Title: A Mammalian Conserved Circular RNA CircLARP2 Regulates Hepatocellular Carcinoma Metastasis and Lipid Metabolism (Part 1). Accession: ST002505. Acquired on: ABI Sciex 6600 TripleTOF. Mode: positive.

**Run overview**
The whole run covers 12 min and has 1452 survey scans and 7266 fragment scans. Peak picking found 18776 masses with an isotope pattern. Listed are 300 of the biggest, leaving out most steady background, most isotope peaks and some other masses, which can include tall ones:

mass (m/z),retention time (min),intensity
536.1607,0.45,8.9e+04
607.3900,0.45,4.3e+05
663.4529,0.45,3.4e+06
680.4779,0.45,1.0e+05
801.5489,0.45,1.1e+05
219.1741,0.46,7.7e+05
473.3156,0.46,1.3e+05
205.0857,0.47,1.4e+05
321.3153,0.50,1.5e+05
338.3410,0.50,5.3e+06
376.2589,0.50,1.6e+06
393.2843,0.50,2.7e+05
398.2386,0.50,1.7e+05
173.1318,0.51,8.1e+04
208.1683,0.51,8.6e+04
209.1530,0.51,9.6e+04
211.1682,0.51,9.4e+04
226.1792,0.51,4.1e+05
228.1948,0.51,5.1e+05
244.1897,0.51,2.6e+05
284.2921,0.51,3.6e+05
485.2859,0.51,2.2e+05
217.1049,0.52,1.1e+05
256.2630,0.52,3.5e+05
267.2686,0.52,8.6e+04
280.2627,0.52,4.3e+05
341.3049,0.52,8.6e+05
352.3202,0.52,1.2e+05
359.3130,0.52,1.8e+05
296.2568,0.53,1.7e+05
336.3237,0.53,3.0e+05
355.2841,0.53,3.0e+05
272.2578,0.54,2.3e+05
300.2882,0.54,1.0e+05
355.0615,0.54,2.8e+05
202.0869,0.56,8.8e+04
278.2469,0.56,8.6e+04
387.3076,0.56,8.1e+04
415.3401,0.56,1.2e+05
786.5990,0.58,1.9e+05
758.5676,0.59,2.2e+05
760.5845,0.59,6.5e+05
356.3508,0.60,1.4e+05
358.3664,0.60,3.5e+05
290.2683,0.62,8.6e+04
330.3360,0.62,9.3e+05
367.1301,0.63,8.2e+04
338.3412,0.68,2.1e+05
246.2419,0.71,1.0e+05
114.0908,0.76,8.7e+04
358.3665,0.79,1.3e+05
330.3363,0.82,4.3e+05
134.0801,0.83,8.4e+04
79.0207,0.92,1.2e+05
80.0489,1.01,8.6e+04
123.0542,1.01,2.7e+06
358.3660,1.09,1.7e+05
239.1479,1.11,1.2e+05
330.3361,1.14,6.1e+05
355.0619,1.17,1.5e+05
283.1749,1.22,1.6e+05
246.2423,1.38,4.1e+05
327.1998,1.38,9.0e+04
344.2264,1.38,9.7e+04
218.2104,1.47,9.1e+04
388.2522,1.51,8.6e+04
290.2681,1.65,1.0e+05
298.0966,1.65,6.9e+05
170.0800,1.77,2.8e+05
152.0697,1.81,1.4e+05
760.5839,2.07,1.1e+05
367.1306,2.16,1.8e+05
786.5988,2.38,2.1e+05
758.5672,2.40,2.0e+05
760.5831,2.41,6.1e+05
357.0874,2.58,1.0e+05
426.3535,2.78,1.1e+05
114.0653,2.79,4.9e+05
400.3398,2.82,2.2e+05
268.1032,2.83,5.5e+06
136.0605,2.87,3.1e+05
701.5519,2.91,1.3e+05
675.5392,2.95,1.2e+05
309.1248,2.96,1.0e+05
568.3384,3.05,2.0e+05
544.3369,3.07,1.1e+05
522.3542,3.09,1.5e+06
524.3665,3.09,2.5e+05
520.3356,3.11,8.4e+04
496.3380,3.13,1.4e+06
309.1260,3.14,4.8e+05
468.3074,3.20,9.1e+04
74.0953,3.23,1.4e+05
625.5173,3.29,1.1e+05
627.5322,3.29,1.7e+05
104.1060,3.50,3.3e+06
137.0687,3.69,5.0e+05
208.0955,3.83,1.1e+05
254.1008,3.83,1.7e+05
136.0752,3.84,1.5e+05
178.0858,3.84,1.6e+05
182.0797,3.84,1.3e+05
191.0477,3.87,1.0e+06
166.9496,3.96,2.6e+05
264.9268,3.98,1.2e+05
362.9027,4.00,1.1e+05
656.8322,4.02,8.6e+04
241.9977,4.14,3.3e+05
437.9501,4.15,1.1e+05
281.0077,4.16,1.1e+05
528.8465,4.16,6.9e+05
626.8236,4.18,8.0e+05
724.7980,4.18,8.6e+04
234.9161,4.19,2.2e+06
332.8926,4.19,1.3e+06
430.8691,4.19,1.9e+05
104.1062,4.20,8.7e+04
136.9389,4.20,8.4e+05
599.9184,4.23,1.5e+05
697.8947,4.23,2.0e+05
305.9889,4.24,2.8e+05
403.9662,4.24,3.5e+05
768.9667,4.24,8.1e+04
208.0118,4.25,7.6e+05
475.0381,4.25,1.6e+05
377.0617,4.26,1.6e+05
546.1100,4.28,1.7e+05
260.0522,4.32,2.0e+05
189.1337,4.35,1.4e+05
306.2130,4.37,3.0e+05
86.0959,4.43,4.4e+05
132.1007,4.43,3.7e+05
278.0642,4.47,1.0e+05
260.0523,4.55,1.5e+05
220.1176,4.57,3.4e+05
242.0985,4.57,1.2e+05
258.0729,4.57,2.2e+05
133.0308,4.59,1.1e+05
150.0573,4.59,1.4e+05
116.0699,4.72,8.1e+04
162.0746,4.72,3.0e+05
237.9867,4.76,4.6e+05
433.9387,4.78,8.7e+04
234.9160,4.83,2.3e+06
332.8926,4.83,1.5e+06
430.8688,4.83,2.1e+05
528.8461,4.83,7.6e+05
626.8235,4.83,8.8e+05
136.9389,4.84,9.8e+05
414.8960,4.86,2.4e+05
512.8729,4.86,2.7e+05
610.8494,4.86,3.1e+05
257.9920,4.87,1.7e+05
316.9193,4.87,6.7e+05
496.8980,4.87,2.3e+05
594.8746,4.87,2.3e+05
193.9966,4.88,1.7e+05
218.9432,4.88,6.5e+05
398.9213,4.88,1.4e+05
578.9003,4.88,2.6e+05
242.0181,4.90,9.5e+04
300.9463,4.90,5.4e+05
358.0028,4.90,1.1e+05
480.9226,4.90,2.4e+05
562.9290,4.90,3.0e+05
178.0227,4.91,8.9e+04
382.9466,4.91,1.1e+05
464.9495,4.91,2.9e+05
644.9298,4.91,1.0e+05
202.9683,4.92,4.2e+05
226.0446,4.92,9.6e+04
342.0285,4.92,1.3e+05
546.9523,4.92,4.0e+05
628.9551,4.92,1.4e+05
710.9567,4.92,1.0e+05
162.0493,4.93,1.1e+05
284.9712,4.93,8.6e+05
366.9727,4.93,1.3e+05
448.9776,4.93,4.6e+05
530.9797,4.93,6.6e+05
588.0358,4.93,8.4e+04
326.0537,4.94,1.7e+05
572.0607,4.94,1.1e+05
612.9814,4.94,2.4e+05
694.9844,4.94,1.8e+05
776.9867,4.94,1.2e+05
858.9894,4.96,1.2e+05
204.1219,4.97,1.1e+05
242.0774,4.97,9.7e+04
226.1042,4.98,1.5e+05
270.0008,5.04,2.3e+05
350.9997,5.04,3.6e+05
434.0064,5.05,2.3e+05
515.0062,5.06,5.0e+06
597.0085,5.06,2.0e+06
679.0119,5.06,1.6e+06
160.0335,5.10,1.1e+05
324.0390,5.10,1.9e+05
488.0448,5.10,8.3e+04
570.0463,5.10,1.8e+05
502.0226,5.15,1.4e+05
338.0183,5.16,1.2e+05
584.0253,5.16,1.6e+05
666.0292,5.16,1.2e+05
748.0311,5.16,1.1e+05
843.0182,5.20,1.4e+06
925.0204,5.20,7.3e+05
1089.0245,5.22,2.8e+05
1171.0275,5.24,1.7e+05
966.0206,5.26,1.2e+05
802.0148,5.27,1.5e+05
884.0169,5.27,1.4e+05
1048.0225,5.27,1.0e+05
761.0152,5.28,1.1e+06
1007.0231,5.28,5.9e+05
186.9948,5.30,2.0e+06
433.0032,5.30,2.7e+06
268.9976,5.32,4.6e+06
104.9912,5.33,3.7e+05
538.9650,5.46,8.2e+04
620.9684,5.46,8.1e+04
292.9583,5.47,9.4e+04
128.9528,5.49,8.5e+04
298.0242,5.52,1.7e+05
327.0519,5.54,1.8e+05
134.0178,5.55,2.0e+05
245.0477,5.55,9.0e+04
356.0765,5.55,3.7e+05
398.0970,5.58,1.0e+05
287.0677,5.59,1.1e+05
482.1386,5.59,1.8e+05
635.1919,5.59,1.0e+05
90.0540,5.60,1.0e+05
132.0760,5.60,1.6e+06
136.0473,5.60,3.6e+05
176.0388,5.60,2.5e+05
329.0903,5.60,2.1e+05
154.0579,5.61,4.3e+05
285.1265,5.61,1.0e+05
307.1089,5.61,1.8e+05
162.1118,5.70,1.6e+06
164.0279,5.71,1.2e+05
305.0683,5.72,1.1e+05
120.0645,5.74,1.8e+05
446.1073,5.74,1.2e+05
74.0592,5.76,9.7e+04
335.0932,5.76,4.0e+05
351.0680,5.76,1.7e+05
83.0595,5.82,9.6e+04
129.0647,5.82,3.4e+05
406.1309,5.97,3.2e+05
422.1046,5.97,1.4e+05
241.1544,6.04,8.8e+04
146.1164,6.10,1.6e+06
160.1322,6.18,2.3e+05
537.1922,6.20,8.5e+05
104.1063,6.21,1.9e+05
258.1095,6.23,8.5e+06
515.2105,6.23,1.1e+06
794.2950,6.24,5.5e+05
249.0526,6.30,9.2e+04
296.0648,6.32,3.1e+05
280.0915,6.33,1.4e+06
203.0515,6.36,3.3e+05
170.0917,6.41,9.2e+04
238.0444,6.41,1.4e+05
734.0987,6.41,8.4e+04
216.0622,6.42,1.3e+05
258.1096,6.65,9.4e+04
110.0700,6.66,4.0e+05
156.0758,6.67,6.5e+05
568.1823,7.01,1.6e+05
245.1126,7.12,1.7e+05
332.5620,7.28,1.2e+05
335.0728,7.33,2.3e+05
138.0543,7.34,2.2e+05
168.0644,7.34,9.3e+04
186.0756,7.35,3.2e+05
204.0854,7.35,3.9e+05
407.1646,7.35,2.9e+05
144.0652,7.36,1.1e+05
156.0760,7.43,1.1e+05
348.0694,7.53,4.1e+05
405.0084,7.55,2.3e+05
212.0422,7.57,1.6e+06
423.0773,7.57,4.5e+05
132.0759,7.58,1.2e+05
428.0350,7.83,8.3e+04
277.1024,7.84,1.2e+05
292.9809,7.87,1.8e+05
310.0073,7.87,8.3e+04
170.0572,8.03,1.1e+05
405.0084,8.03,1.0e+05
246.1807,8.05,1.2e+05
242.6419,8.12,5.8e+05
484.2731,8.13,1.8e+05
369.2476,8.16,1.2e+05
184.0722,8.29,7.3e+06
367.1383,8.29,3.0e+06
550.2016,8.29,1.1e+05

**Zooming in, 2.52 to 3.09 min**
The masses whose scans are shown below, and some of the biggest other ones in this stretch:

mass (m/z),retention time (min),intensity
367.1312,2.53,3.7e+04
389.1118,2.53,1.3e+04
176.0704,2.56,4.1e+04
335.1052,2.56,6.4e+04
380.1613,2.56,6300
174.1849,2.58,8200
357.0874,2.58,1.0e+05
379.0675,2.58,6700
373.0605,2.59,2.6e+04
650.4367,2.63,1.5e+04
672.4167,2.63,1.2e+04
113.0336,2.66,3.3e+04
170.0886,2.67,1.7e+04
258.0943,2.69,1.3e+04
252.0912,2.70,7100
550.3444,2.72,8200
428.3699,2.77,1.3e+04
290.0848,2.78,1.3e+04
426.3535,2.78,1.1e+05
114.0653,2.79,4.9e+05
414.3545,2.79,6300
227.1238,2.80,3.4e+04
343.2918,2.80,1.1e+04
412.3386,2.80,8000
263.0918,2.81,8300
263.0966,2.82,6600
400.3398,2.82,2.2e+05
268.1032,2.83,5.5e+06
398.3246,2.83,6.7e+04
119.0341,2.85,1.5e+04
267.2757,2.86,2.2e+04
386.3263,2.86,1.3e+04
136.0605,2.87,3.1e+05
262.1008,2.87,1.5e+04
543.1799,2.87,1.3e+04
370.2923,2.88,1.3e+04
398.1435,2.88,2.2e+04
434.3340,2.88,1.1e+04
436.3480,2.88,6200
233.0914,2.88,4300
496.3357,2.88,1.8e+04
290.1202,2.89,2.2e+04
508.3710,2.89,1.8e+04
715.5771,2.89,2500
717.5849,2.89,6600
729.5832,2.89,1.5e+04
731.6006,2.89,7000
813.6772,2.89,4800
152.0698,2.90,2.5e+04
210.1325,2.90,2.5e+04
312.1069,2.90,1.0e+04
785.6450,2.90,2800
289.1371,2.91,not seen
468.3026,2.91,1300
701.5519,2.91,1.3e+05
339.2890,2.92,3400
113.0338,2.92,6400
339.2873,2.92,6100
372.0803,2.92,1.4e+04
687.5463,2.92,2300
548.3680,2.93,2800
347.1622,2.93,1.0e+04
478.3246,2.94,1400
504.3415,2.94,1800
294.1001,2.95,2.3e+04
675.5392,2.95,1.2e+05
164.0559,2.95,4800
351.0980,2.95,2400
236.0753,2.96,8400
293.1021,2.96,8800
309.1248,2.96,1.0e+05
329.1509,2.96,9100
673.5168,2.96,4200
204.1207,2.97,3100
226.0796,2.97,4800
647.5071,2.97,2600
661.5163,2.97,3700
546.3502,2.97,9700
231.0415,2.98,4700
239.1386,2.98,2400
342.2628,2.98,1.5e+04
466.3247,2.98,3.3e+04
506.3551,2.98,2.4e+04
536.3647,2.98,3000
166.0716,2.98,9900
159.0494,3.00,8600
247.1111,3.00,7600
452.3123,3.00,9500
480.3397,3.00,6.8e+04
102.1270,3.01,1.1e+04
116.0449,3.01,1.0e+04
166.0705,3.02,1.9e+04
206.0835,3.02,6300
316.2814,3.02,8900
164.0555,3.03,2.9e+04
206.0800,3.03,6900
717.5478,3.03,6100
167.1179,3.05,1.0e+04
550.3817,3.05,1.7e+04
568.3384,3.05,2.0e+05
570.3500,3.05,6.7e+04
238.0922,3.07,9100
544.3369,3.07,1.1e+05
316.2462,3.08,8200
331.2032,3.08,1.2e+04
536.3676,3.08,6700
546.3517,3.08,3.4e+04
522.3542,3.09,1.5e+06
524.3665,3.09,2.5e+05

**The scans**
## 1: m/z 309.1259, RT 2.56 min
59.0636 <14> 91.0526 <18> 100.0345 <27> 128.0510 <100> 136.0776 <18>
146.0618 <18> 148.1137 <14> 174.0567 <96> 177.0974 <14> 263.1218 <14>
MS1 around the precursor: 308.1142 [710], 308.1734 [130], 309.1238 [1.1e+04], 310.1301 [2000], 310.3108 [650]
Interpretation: Ion formula C15H21N2O3S+; adduct and structure open. Confidence 1.00. Class: Carboxylic acids and derivatives.
Fragment ions:
m/z 91.0526 C7H7+
m/z 136.0776 C5H14NOS+
m/z 146.0618 C6H12NOS+
m/z 174.0567 C7H12NO2S+
m/z 263.1218 C14H19N2OS+ (loss of CH2O2)

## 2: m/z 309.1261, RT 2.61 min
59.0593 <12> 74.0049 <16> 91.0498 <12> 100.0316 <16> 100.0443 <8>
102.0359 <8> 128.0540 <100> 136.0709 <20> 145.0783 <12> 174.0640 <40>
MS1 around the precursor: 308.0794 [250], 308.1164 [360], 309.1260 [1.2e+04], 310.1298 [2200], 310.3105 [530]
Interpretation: [M+H]+ of C15H20N2O3S, probably benzylpenilloic acid, CC1(C)SC(CNC(=O)Cc2ccccc2)NC1C(=O)O. Confidence 0.74. Class: Carboxylic acids and derivatives. A better scan would help confirm this.
Structure candidates for C15H20N2O3S [M+H]+, most likely first:
benzylpenilloic acid, CC1(C)SC(CNC(=O)Cc2ccccc2)NC1C(=O)O (0.74)
not listed (0.26)
Fragment ions:
m/z 59.0593 C2H7N2+
m/z 74.0049 C2H4NS+
m/z 91.0498 C2H7N2O2+
m/z 102.0359 C4H8NS+
m/z 128.0540 C6H10NS+
m/z 145.0783 C6H13N2S+

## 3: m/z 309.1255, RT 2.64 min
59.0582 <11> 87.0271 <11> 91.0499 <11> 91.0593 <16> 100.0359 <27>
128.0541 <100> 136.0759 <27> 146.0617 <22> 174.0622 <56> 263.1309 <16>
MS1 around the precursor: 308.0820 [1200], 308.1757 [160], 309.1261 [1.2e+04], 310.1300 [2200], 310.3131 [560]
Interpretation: [M+H]+ of C15H20N2O3S, probably benzylpenilloic acid, CC1(C)SC(CNC(=O)Cc2ccccc2)NC1C(=O)O. Confidence 0.73. Class: Carboxylic acids and derivatives.
Structure candidates for C15H20N2O3S [M+H]+, most likely first:
benzylpenilloic acid, CC1(C)SC(CNC(=O)Cc2ccccc2)NC1C(=O)O (0.73)
not listed (0.27)
Fragment ions:
m/z 87.0271 C4H7S+
m/z 91.0499 C2H7N2O2+
m/z 128.0541 C6H10NS+
m/z 136.0759 C8H10NO+ from *NC(=O)Cc1ccccc1

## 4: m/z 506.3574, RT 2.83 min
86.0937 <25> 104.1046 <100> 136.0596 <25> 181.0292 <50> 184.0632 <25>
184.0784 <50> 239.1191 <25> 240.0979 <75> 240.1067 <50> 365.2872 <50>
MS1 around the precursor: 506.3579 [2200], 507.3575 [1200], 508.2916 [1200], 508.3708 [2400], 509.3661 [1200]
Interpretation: Ion formula C26H53NO6P+; adduct and structure open.

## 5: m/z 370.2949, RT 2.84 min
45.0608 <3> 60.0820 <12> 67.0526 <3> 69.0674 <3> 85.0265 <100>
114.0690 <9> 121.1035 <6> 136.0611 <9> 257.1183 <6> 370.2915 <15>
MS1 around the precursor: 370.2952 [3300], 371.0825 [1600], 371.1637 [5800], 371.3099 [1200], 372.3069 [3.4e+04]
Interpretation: Best ion formula, uncertain: C21H40NO4+. A better scan would help confirm this. Much of the strong signal is not assigned to this ion.

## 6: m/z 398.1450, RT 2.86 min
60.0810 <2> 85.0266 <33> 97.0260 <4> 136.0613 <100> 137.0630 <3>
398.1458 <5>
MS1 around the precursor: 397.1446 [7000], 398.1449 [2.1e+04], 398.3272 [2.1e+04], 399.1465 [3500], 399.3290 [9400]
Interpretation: Formula: undetermined. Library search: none.

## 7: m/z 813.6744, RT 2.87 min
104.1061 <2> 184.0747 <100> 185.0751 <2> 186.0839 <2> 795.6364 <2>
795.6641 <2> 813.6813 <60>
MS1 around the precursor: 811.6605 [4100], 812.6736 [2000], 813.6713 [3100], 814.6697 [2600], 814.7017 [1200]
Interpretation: Likely the lipid SM 42:2;O2 (C47H93N2O6P, [M+H]+). Confidence 0.89.

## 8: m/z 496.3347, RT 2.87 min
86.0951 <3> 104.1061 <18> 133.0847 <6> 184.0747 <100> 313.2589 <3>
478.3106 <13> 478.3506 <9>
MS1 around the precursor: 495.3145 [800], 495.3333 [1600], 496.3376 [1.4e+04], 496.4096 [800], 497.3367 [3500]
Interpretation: Ion formula C24H51NO7P+; adduct and structure open. Confidence 1.00. Class: Glycerophospholipids.
Fragment ions:
m/z 104.1061 C5H14NO+

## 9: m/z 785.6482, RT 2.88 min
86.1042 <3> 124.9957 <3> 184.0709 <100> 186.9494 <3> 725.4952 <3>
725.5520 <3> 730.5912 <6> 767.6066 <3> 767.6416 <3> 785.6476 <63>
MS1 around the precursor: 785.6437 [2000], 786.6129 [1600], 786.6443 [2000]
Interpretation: Level 3: SM 40:2;O2 | C45H89N2O6P | [M+H]+. Only the total of carbons and double bonds is known.

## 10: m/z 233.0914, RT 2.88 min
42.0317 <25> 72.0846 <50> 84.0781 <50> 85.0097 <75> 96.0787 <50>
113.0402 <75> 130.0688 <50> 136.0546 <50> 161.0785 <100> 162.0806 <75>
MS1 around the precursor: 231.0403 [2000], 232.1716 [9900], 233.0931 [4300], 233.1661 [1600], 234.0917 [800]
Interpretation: Formula: undetermined. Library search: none.

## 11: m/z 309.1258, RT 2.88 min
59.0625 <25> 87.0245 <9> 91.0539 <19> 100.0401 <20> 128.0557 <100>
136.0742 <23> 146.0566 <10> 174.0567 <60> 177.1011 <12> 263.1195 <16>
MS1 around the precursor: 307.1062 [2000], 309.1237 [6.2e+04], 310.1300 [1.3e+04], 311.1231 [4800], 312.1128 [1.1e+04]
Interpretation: Ion formula C15H21N2O3S+; adduct and structure open. Confidence 1.00. Class: Carboxylic acids and derivatives.
Fragment ions:
m/z 91.0539 C7H7+
m/z 100.0401 C4H6NO2+
m/z 136.0742 C8H10NO+
m/z 174.0567 C7H12NO2S+
m/z 177.1011 C10H13N2O+
m/z 263.1195 C14H19N2OS+ (loss of CH2O2)

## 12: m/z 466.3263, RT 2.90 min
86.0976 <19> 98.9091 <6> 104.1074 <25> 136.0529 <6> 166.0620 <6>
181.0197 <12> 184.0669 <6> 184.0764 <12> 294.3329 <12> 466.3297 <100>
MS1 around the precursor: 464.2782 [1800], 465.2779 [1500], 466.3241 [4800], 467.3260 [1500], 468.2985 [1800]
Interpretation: Tentatively the lipid LPC O-15:1 (C23H48NO6P, [M+H]+).

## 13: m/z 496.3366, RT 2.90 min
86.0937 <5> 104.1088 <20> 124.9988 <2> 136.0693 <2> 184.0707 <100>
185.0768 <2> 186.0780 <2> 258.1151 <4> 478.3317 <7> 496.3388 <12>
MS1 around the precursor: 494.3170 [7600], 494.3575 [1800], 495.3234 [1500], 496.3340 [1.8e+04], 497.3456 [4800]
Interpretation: Ion formula C24H51NO7P+; adduct and structure open. A better scan would help confirm this.

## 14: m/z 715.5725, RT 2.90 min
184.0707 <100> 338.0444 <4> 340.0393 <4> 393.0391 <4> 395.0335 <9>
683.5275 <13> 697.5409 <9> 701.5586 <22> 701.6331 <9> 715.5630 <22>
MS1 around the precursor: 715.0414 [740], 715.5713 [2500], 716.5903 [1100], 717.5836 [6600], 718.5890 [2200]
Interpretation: Best ion formula, uncertain: C40H80N2O6P+.

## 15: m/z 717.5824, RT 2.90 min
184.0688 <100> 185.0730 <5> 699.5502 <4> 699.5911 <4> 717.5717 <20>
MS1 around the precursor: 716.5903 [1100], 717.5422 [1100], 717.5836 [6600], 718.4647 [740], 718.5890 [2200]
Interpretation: Ion formula C40H82N2O6P+; adduct and structure open.

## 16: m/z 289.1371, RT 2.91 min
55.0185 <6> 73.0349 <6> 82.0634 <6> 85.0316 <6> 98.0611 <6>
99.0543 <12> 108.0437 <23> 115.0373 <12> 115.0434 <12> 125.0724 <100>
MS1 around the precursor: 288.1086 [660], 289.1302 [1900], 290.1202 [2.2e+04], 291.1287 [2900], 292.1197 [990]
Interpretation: Low-mass fragments fit 98.0611 C5H8NO+, 55.0185 C3H3O+. Formula: undetermined. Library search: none.

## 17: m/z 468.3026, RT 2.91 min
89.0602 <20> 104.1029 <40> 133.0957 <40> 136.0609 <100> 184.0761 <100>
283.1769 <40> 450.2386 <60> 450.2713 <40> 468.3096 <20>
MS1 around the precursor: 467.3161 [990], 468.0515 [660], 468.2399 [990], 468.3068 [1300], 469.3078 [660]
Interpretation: Ion formula C22H47NO7P+; adduct and structure open. A better scan would help confirm this. Confidence 0.94. The spectrum may be mixed.
Fragment ions:
m/z 89.0602 C4H9O2+
m/z 136.0609 C4H10NO4+
m/z 184.0761 C12H10NO+
m/z 468.3096 precursor

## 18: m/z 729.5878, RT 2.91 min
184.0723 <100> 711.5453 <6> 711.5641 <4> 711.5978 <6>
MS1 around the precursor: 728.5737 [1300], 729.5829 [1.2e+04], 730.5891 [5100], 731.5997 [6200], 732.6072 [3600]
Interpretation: Lipid: SM 36:2;O2 (C41H81N2O6P, [M+H]+).
Fragment ions:
m/z 184.0723 C5H15NO4P+

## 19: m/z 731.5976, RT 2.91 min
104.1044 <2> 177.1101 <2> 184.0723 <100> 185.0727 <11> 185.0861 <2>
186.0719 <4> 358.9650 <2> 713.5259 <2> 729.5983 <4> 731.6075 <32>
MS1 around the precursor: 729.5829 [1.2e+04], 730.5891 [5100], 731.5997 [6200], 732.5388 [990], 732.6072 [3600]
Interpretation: Best ion formula, uncertain: C41H84N2O6P+. Confidence 0.90. Class: Sphingolipids. A better scan would help confirm this.
Fragment ions:
m/z 184.0723 C5H15NO4P+
m/z 731.6075 precursor

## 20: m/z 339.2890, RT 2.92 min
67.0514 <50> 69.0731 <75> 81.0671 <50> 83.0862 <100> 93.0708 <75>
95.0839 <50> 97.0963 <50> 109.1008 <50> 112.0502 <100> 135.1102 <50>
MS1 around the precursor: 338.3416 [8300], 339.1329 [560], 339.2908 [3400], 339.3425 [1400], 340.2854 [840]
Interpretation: Low-mass fragments fit 93.0708 C7H9+, 83.0862 C6H11+. Formula: undetermined. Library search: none.

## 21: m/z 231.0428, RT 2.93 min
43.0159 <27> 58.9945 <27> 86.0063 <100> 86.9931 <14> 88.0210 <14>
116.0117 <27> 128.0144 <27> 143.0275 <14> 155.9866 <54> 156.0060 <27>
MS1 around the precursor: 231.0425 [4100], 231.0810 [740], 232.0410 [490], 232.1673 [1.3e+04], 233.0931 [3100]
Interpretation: Tentative formulas, best first: C8H11N2O4S+ 0.78. The first would be C8H10N2O4S as [M+H]+. Assuming C8H11N2O4S+: assigned ions: 143.0275 C5H7N2OS+, 88.0210 C3H6NS+, 86.0063 C3H4NS+, 58.9945 C2H3S+. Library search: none.

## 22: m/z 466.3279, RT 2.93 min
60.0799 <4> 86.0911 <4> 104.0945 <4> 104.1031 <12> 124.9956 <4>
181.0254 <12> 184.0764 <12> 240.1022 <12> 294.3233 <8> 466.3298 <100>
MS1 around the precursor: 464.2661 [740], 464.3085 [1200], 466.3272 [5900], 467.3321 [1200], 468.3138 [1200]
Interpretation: Best ion formula, uncertain: C23H49NO6P+.

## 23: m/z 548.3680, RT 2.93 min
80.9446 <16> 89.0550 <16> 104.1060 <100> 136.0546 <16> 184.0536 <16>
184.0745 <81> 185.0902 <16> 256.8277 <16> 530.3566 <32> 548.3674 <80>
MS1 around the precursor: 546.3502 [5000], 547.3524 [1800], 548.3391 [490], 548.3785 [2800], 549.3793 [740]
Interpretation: [M+H]+ of LPC 20:2, C28H54NO7P (rule-based lipid annotation).
Fragment ions:
m/z 104.1060 C5H14NO+
m/z 530.3566 C28H53NO6P+ (loss of H2O)
m/z 548.3674 precursor

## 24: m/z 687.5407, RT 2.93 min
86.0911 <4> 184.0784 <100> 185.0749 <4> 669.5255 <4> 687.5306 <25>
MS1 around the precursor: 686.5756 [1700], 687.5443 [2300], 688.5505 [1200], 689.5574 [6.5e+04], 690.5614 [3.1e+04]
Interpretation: Ion formula C38H76N2O6P+; adduct and structure open. A better scan would help confirm this. Much of the strong signal is not assigned to this ion.

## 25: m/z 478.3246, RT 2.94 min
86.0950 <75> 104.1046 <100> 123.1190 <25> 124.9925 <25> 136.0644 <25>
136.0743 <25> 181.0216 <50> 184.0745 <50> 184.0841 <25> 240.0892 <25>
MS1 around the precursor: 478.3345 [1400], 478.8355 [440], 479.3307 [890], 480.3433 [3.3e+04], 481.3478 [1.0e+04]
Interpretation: Best ion formula, uncertain: C24H49NO6P+. Confidence 0.61. Class: Glycerophospholipids.
Fragment ions:
m/z 86.0950 C5H12N+
m/z 136.0743 C8H10NO+

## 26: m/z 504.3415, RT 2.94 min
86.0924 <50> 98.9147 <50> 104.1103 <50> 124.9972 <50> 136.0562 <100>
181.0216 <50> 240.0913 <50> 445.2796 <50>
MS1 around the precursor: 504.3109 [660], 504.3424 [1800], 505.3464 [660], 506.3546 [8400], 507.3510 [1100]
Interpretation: Best ion formula, uncertain: C26H51NO6P+. This ion alone may not settle the call.

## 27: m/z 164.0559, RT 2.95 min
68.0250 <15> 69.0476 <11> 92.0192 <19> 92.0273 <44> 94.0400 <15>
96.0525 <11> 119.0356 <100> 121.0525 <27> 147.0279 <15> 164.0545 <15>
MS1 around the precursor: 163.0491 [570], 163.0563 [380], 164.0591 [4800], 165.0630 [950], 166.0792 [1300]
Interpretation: [M+H]+ of C6H5N5O; best candidate, uncertain: Pterin, Nc1nc(O)c2nccnc2n1. A better scan would help confirm this. Confidence 0.59.
Structure candidates for C6H5N5O [M+H]+, most likely first:
Pterin, Nc1nc(O)c2nccnc2n1 (0.59)
7H-purine-6-carboxamide, NC(=O)c1ncnc2nc[nH]c12 (0.03)
not listed (0.38)
Fragment ions:
m/z 94.0400 C4H4N3+ (loss of C2H2N2O)
m/z 119.0356 C5H3N4+ (loss of CH3NO)

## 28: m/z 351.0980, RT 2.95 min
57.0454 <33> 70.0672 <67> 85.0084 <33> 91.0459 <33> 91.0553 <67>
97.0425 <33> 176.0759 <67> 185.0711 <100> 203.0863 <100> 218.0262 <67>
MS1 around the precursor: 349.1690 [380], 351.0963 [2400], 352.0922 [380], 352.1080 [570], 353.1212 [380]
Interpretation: Best ion formula, uncertain: C16H19N2O5S+. This spectrum alone may not be enough to confirm it. Confidence 0.55.
Structure candidates for C16H18N2O5S [M+H]+, most likely first:
Penicillin X, CC1(C)SC2C(NC(=O)Cc3ccc(O)cc3)C(=O)N2C1C(=O)O (0.17)
penicillin v, CC1(C)SC2C(NC(=O)COc3ccccc3)C(=O)N2C1C(=O)O (0.06)
CC1(C)SC2C(=O)C(NC(=O)Cc3ccc(O)cc3)N2C1C(=O)O (0.04)
not listed (0.73)
Fragment ions:
m/z 57.0454 C2H5N2+
m/z 91.0553 C7H7+
m/z 185.0711 C11H9N2O+
m/z 203.0863 C8H15N2O2S+
m/z 218.0262 C11H8NO2S+

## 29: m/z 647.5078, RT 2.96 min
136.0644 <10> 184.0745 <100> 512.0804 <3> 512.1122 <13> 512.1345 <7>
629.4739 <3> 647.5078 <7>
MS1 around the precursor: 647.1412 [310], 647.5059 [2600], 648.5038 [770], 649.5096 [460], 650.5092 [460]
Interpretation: SM 30:1;O2, C35H71N2O6P, [M+H]+; sphingomyelin by its class-specific fragments. Sum composition; the individual chains are not resolved.

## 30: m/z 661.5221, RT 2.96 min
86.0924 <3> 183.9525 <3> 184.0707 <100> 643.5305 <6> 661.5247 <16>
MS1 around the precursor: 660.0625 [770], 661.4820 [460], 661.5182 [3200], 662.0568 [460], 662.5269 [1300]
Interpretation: Ion formula C36H74N2O6P+; adduct and structure open. A better scan would help confirm this.

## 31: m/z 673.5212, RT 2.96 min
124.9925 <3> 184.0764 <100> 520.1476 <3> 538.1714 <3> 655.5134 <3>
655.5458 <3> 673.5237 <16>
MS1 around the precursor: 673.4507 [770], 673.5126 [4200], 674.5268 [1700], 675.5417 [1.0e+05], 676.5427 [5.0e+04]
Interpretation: Likely formula C37H73N2O6P ([M+H]+, ion C37H74N2O6P+). Confidence 0.99. Class: Sphingolipids.
Fragment ions:
m/z 184.0764 C12H10NO+
m/z 673.5237 precursor

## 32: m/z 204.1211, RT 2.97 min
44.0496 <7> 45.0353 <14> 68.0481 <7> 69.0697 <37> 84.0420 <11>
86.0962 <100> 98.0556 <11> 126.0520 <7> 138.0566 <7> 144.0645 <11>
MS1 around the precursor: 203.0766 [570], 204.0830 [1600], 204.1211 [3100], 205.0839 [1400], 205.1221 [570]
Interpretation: Ion formula C9H18NO4+; adduct and structure open. Confidence 1.00. Class: Carboxylic acids and derivatives.
Fragment ions:
m/z 44.0496 C2H6N+
m/z 68.0481 C4H6N+
m/z 69.0697 C5H9+
m/z 86.0962 C5H12N+
m/z 144.0645 C6H10NO3+ (loss of C3H8O)

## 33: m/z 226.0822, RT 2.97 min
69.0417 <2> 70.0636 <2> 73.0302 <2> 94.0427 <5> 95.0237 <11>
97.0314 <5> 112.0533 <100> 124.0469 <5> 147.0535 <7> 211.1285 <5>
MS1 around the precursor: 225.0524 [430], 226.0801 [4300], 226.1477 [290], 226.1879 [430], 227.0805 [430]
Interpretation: [M+H]+ of C9H11N3O4; best candidate, uncertain: Ancitabine, N=c1ccn2c(n1)OC1C(O)C(CO)OC12. Confidence 0.58.
Structure candidates for C9H11N3O4 [M+H]+, most likely first:
Ancitabine, N=c1ccn2c(n1)OC1C(O)C(CO)OC12 (0.58)
3'-deoxy-3',4'-didehydro-cytidine, Nc1ccn(C2OC(CO)=CC2O)c(=O)n1 (0.08)
N=c1ccn2c(n1)OCC1C(O)C(O)OC12 (0.08)
N=c1ccn2c(n1)OC1C(CO)C(O)OC12 (0.07)
not listed (0.19)
Fragment ions:
m/z 95.0237 C4H3N2O+

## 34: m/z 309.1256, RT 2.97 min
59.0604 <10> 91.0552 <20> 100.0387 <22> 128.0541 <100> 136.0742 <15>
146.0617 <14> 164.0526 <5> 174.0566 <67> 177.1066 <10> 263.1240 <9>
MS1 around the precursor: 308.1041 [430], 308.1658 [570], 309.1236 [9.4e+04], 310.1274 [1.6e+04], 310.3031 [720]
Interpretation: [M+H]+ of C15H20N2O3S, probably benzylpenilloic acid, CC1(C)SC(CNC(=O)Cc2ccccc2)NC1C(=O)O. Confidence 0.77. Class: Carboxylic acids and derivatives.
Structure candidates for C15H20N2O3S [M+H]+, most likely first:
benzylpenilloic acid, CC1(C)SC(CNC(=O)Cc2ccccc2)NC1C(=O)O (0.77)
not listed (0.23)
Fragment ions:
m/z 59.0604 C2H7N2+
m/z 91.0552 C7H7+ benzyl/tropylium
m/z 100.0387 C4H6NO2+
m/z 128.0541 C6H10NS+
m/z 136.0742 C8H10NO+ from *NC(=O)Cc1ccccc1
m/z 164.0526 C9H10NS+
m/z 174.0566 C7H12NO2S+ from *CC1NC(C(=O)O)C(C)(C)S1
m/z 177.1066 C7H17N2OS+

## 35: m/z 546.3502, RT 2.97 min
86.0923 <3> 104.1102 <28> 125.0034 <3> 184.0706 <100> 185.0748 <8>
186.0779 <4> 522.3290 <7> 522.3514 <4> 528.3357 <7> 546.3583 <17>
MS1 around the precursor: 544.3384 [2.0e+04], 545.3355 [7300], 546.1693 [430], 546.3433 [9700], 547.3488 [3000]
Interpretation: Ion formula C28H53NO7P+; adduct and structure open. A better scan would help confirm this.

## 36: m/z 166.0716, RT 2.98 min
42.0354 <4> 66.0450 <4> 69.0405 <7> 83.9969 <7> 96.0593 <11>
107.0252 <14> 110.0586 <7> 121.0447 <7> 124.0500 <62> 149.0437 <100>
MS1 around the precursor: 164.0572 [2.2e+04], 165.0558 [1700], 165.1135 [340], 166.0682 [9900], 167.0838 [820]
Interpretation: Best ion formula, uncertain: C6H8N5O+. A better scan would help confirm this.

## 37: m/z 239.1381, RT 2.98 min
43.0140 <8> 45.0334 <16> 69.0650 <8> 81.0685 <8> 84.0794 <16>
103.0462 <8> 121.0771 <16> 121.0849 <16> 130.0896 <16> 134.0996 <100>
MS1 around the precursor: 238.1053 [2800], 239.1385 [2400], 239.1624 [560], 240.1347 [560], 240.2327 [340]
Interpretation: Best ion formula, uncertain: C12H19N2O3+. This spectrum alone may not be enough to confirm it. Much of the strong signal is not assigned to this ion.

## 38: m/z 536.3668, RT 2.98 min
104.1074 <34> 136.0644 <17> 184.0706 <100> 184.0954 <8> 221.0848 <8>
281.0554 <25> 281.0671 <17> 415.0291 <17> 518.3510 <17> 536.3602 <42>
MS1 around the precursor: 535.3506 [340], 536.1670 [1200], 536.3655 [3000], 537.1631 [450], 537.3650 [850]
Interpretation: Ion formula C27H55NO7P+; adduct and structure open.

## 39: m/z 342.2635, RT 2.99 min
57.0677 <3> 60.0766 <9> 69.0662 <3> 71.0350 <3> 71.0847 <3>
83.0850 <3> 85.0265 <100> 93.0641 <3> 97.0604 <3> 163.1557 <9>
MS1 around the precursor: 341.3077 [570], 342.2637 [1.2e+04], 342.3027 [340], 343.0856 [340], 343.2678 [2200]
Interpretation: Ion formula C19H36NO4+; adduct and structure open. A better scan would help confirm this. Much of the strong signal is not assigned to this ion.

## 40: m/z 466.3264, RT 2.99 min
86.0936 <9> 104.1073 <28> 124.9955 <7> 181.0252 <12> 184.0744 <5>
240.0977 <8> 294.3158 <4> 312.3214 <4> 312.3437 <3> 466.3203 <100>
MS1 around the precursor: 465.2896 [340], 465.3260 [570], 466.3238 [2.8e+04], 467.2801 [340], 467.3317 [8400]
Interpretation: Low-mass fragments fit 104.1073 C5H14NO+. Formula: undetermined. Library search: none.

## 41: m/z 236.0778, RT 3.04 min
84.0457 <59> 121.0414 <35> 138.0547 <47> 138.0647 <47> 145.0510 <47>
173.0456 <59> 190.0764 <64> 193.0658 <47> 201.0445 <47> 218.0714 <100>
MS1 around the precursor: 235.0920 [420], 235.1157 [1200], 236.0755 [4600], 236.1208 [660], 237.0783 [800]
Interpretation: Best ion formula, uncertain: C9H10N5O3+. A better scan would help confirm this. Much of the strong signal is not assigned to this ion.

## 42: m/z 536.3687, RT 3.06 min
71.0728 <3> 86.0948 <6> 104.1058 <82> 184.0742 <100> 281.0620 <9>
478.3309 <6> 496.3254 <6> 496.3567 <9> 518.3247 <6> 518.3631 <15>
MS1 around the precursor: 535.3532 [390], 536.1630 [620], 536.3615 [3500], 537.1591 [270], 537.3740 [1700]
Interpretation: Fragments are those of a lysophosphatidylcholine. Mass fits LPC 19:1, C27H54NO7P, as [M+H]+. The chain is known only by its carbons and double bonds.
Fragment ions:
m/z 86.0948 C5H12N+
m/z 104.1058 C5H14NO+
m/z 478.3309 C24H49NO6P+ (loss of C3H6O)
m/z 518.3631 C27H53NO6P+ (loss of H2O)

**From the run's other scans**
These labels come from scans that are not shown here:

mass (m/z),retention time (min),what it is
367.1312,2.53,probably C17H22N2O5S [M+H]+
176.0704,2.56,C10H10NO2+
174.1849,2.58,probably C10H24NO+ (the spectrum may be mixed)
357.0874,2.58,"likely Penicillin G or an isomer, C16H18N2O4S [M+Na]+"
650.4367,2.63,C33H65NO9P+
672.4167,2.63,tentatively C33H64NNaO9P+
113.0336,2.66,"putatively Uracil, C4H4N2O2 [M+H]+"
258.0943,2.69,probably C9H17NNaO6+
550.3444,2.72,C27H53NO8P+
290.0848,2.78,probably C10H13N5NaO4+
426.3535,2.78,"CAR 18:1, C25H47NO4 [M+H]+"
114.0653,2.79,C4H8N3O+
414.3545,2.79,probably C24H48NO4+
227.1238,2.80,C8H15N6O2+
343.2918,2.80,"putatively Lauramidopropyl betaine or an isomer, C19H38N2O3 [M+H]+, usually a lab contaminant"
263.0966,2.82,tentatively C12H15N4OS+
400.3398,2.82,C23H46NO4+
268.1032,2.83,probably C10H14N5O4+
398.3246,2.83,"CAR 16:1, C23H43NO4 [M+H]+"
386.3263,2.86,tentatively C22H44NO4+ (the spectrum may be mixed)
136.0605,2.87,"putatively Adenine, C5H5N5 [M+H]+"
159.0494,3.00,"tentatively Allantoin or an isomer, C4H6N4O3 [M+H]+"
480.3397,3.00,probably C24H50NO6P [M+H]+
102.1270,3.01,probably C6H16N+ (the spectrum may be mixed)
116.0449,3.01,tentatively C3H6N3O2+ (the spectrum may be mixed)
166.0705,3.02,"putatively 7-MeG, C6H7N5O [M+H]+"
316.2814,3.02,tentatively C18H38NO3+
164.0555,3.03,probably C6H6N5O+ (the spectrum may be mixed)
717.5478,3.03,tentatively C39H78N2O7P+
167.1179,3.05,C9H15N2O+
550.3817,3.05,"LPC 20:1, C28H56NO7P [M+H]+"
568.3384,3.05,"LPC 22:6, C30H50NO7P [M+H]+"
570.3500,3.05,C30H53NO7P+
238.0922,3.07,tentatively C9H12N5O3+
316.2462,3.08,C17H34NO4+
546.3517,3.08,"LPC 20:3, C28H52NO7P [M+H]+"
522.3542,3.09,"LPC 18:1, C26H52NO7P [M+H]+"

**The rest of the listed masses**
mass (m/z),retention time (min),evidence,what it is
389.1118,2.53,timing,probably [M+Na]+ of the molecule that gives 367.1312 (C17H22N2O5S)
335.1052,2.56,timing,probably [M+H]+ of the molecule that gives 357.0874 (likely Penicillin G or an isomer)
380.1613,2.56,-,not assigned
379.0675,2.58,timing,probably [M+2Na-H]+ of the molecule that gives 357.0874 (likely Penicillin G or an isomer)
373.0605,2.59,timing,probably [M+K]+ of the molecule that gives 357.0874 (likely Penicillin G or an isomer)
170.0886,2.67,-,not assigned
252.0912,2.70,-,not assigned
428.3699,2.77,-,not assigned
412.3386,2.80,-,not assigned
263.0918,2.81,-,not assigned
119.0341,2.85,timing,probably [M+H-NH3]+ of the molecule that gives 136.0605 (putatively Adenine)
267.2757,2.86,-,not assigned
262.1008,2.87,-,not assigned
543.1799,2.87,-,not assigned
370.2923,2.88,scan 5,tentatively C21H40NO4+ (the spectrum may be mixed)
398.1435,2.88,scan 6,not assigned
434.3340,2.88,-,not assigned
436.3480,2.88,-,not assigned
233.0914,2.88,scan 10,not assigned
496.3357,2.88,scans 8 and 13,C24H51NO7P+
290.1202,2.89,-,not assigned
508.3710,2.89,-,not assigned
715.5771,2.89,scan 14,tentatively C40H80N2O6P+
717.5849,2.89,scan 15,probably C40H82N2O6P+
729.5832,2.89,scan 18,"SM 36:2;O2, C41H81N2O6P [M+H]+"
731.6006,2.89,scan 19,tentatively C41H84N2O6P+
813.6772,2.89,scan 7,"likely SM 42:2;O2, C47H93N2O6P [M+H]+"
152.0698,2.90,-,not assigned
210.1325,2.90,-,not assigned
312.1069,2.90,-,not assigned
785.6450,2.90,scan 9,"SM 40:2;O2, C45H89N2O6P [M+H]+"
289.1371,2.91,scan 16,not assigned
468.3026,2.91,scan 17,probably C22H47NO7P+ (the spectrum may be mixed)
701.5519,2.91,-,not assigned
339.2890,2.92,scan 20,not assigned
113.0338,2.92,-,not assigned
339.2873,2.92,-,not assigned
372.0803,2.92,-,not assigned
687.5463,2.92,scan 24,probably C38H76N2O6P+ (the spectrum may be mixed)
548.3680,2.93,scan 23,"LPC 20:2, C28H54NO7P [M+H]+"
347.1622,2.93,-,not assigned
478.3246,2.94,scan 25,tentatively C24H49NO6P+
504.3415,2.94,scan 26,tentatively C26H51NO6P+
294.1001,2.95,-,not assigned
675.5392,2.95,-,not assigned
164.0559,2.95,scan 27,"tentatively Pterin, C6H5N5O [M+H]+"
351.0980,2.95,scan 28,tentatively C16H19N2O5S+
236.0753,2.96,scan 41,tentatively C9H10N5O3+ (the spectrum may be mixed)
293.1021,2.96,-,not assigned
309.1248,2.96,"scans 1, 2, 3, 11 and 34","likely benzylpenilloic acid, C15H20N2O3S [M+H]+"
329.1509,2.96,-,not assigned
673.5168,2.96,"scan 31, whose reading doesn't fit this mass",not assigned
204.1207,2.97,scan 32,C9H18NO4+
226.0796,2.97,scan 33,"tentatively Ancitabine, C9H11N3O4 [M+H]+"
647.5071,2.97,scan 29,"SM 30:1;O2, C35H71N2O6P [M+H]+"
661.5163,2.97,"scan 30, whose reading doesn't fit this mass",not assigned
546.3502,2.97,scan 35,probably C28H53NO7P+
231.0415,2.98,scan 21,not assigned
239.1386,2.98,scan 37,tentatively C12H19N2O3+ (the spectrum may be mixed)
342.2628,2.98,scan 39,probably C19H36NO4+ (the spectrum may be mixed)
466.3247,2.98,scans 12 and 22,"tentatively LPC O-15:1, C23H48NO6P [M+H]+"
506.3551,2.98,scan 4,probably C26H53NO6P+
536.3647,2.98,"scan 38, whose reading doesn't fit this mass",not assigned
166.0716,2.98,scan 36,tentatively C6H8N5O+
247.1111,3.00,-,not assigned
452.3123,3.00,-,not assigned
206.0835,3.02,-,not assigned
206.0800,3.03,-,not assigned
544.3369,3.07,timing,probably [M+Na]+ of the molecule that gives 522.3542 (LPC 18:1)
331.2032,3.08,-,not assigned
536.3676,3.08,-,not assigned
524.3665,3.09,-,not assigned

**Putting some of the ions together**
- At 2.53 min, 2 masses probably come from one molecule, C17H22N2O5S: 367.1312 [M+H]+ and 389.1118 [M+Na]+.
- At 2.58 min, 4 masses probably come from one molecule, likely Penicillin G or an isomer (C16H18N2O4S): 357.0874 [M+Na]+, 335.1052 [M+H]+, 373.0605 [M+K]+ and 379.0675 [M+2Na-H]+.
- At 2.87 min, 2 masses probably come from one molecule, putatively Adenine (C5H5N5): 136.0605 [M+H]+ and 119.0341 [M+H-NH3]+.
- At 3.09 min, 2 masses probably come from one molecule, LPC 18:1 (C26H52NO7P): 522.3542 [M+H]+ and 544.3369 [M+Na]+.